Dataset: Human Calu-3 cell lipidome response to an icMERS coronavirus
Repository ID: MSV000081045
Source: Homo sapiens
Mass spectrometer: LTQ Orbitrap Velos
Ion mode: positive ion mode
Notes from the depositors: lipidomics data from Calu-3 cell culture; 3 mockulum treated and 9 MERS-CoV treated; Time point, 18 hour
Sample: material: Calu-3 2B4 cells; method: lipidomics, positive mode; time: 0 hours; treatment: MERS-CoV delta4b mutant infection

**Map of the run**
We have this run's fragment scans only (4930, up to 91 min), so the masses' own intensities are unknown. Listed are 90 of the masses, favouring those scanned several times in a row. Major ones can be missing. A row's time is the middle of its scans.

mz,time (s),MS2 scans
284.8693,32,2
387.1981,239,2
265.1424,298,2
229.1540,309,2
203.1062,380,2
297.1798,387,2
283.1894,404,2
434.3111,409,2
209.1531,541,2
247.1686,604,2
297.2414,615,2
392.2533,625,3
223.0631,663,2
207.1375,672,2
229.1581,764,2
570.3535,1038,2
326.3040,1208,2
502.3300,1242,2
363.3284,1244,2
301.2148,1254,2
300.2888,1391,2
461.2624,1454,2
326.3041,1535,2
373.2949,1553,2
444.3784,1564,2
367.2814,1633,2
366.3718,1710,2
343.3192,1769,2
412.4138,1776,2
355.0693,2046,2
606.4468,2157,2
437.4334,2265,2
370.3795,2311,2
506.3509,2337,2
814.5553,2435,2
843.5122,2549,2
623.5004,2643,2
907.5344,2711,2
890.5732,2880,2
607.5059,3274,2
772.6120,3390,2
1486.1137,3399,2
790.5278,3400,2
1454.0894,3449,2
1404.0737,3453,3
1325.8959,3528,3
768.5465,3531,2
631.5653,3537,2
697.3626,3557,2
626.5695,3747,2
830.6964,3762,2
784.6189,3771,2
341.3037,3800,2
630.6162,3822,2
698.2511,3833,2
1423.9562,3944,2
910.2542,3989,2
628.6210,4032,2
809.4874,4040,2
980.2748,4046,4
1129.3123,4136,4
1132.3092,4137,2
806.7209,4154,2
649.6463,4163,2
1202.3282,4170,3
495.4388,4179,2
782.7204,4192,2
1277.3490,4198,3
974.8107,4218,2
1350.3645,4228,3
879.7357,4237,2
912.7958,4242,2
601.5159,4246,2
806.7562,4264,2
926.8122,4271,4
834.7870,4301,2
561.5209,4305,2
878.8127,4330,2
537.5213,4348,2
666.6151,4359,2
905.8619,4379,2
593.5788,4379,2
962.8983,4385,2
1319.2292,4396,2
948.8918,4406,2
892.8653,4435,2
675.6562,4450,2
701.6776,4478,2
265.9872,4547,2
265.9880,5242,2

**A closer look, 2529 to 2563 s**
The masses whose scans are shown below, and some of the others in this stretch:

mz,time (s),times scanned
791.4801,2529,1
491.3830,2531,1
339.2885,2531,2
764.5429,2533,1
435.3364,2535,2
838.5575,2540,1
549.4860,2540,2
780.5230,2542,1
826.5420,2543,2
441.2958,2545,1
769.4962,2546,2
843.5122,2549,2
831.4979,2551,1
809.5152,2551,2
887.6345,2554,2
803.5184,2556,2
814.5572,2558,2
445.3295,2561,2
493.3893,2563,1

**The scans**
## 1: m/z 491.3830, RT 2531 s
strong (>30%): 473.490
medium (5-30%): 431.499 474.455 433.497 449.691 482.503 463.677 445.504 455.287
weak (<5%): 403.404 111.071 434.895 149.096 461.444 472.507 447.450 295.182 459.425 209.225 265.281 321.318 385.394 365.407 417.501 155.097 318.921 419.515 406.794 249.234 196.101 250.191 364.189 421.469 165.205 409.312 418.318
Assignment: Best ion formula, uncertain: C29H51N2O4+. A better scan would help confirm this. Some main peaks are unassigned, so the spectrum may be mixed.

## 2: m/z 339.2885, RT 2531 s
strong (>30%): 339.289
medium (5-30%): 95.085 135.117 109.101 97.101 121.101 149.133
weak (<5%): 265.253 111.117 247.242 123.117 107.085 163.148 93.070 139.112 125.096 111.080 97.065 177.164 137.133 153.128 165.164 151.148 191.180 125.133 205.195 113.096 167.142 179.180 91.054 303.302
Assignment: Likely formula C21H40O4 ([M+H-H2O]+, ion C21H39O3+). (p = 0.84).
Annotated peaks: 91.054 C7H7+; 93.070 C7H9+; 95.085 C7H11+; 97.065 C6H9O+; 97.101 C7H13+; 107.085 C8H11+; 109.101 C8H13+; 111.080 C7H11O+; 111.117 C8H15+; 113.096 C7H13O+; 121.101 C9H13+; 123.117 C9H15+; 125.096 C8H13O+; 125.133 C9H17+; 135.117 C10H15+; 137.133 C10H17+; 139.112 C9H15O+; 149.133 C11H17+; 151.148 C11H19+; 153.128 C10H17O+; 163.148 C12H19+; 165.164 C12H21+; 167.142 C11H19O+; 177.164 C13H21+; 179.180 C13H23+; 191.180 C14H23+; 205.195 C15H25+; 247.242 C18H31+ (loss of C3H8O3); 265.253 C18H33O+ (loss of C3H6O2); 339.289 C21H39O3+ (precursor)

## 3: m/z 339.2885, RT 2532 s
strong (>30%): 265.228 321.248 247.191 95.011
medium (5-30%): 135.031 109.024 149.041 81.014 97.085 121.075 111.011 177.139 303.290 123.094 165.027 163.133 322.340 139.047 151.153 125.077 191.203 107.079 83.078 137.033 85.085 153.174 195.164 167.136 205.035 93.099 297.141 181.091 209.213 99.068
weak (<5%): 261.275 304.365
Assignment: Ion formula C21H39O3+; adduct and structure open. A better scan would help confirm this. Some main peaks are unassigned, so the spectrum may be mixed.

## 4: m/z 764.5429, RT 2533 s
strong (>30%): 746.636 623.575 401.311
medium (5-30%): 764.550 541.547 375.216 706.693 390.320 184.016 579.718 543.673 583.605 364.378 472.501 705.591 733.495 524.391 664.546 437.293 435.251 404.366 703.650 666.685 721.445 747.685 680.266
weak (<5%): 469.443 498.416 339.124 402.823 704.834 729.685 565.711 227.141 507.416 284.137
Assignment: Best ion formula, uncertain: C40H79NO10P+. A better scan would help confirm this.

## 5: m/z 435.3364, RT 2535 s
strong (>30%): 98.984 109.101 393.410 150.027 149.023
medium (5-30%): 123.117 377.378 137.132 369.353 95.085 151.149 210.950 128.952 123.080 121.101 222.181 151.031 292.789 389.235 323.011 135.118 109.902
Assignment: Low-mass fragments fit 137.132 C10H17+, 123.117 C9H15+, 121.101 C9H13+, 109.101 C8H13+, 95.085 C7H11+.

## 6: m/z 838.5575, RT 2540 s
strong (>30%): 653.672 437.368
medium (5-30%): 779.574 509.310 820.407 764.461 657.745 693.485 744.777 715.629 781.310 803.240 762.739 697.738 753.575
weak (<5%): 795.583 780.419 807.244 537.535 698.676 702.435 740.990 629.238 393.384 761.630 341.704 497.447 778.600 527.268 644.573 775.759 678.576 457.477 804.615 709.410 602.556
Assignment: Best ion formula, uncertain: C46H81NO10P+. Another ion of the same compound would help confirm this.

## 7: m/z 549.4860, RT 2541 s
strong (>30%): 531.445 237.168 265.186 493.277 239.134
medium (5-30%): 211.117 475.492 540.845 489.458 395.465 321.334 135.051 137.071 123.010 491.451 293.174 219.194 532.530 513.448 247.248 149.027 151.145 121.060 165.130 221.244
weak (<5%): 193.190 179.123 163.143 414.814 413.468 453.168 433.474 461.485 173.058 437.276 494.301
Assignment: Ion formula C35H65O4+; adduct and structure open. A better scan would help confirm this. Some main peaks are unassigned, so the spectrum may be mixed.

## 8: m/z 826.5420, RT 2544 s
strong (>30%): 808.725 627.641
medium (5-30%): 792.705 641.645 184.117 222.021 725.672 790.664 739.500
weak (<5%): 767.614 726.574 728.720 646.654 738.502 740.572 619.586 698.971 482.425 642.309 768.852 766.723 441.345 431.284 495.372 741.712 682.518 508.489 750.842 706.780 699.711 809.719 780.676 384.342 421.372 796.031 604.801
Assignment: Best ion formula, uncertain: C48H76NO10+. Another ion of the same compound would help confirm this. Some main peaks are unassigned, so the spectrum may be mixed.

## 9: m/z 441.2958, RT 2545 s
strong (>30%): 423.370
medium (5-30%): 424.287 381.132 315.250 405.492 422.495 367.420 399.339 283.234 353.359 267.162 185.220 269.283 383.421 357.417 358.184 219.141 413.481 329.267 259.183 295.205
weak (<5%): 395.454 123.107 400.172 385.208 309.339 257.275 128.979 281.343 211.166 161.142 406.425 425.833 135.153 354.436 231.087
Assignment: Best ion formula, uncertain: C26H42NaO4+. A better scan would help confirm this.

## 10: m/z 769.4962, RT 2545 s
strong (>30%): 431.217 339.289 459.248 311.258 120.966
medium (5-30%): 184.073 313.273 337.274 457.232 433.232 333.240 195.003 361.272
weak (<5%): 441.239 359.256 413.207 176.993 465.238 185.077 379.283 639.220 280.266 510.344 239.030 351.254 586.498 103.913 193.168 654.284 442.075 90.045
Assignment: Best ion formula, uncertain: C40H75NaO10P+. (p = 0.69). Class: Glycerophospholipids.
Annotated peaks: 195.003 C3H9NaO6P+; 311.258 C19H35O3+; 313.273 C19H37O3+; 333.240 C19H34NaO3+; 337.274 C21H37O3+; 339.289 C21H39O3+; 359.256 C21H36NaO3+; 431.217 C19H37NaO7P+; 433.232 C19H39NaO7P+; 457.232 C21H39NaO7P+; 459.248 C21H41NaO7P+

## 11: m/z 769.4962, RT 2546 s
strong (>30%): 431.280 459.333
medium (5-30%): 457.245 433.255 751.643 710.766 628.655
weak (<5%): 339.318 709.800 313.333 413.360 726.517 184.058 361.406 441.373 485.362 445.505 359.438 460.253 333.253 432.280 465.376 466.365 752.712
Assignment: Best ion formula, uncertain: C40H75NaO10P+. Another ion of the same compound would help confirm this.

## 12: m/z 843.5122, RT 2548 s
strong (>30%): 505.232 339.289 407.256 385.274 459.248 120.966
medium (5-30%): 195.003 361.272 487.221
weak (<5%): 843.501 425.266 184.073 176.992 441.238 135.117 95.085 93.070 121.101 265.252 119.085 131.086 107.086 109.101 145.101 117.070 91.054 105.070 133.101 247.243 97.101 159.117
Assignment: Best ion formula, uncertain: C46H77NaO10P+.
Annotated peaks: 195.003 C3H9NaO6P+; 339.289 C21H39O3+; 361.272 C21H38NaO3+; 385.274 C25H37O3+; 459.248 C21H41NaO7P+; 487.221 C25H37NaO6P+

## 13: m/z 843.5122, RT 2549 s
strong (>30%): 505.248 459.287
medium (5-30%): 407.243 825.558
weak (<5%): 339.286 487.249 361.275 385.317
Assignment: Best ion formula, uncertain: C46H77NaO10P+. A better scan would help confirm this. Some main peaks are unassigned, so the spectrum may be mixed.

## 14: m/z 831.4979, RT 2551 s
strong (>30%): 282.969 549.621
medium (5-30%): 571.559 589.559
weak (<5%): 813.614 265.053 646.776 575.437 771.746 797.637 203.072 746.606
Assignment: Likely the lipid PI 32:1 (C41H77O13P, [M+Na]+). A better scan would help confirm this. (p = 0.87)

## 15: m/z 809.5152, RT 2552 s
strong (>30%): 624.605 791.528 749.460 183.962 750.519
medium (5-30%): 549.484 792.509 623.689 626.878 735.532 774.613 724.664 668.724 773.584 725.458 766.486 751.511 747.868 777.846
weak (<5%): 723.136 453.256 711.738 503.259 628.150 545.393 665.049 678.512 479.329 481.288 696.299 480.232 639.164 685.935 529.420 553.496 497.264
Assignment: Elutes with scan 14, and together they fit one molecule, C41H77O13P, as [M+Na]+ there and [M+H]+ here. That would make the ion C41H78O13P+.

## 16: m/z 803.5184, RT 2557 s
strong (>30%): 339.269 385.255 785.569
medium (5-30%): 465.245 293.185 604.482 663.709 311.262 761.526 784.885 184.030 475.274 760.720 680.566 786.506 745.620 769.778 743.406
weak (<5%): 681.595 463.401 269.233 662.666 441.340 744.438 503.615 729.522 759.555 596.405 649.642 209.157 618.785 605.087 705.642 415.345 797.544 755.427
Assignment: Best ion formula, uncertain: C46H76O9P+. A better scan would help confirm this.

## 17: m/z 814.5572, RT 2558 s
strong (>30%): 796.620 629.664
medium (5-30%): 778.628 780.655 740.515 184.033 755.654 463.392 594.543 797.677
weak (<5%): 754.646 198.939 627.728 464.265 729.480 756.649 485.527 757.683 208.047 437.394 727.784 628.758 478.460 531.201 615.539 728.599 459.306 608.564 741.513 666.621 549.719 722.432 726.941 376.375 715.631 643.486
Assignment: Best ion formula, uncertain: C44H81NO10P+. Some main peaks are unassigned, so the spectrum may be mixed.

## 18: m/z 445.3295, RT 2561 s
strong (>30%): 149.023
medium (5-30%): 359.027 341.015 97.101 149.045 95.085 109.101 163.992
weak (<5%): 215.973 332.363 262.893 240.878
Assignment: Likely formula C28H44O4 ([M+H]+, ion C28H45O4+). (p = 0.81).
Chance of each structure for C28H44O4 [M+H]+: CCCCCCC=CCCOC(=O)c1ccccc1C(=O)OCCCCCCCCCC (in silico) (0.11); other (0.89)
Annotated peaks: 95.085 C7H11+; 97.101 C7H13+; 109.101 C8H13+; 149.023 C8H5O3+

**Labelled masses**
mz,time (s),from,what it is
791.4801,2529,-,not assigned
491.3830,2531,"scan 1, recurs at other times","tentatively C29H51N2O4+ (the spectrum may be mixed) (perhaps background, or a peak's tail)"
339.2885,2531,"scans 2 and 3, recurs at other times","probably C21H40O4 [M+H-H2O]+ (perhaps background, or a peak's tail)"
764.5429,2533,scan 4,tentatively C40H79NO10P+
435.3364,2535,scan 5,not assigned
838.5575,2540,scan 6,tentatively C46H81NO10P+
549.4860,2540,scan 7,probably C35H65O4+ (the spectrum may be mixed)
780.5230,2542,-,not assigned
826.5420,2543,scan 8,tentatively C48H76NO10+ (the spectrum may be mixed)
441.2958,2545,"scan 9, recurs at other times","tentatively C26H42NaO4+ (perhaps background, or a peak's tail)"
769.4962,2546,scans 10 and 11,tentatively C40H75NaO10P+
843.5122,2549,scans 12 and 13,tentatively C46H77NaO10P+
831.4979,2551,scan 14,"likely PI 32:1, C41H77O13P [M+Na]+"
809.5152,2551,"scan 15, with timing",probably [M+H]+ of the molecule that gives 831.4979 (likely PI 32:1)
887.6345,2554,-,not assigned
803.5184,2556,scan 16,tentatively C46H76O9P+
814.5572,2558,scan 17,tentatively C44H81NO10P+ (the spectrum may be mixed)
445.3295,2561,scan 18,probably C28H44O4 [M+H]+
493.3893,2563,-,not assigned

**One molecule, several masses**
- At 2551 s, 2 masses probably come from one molecule, likely PI 32:1 (C41H77O13P): 831.4979 [M+Na]+ and 809.5152 [M+H]+.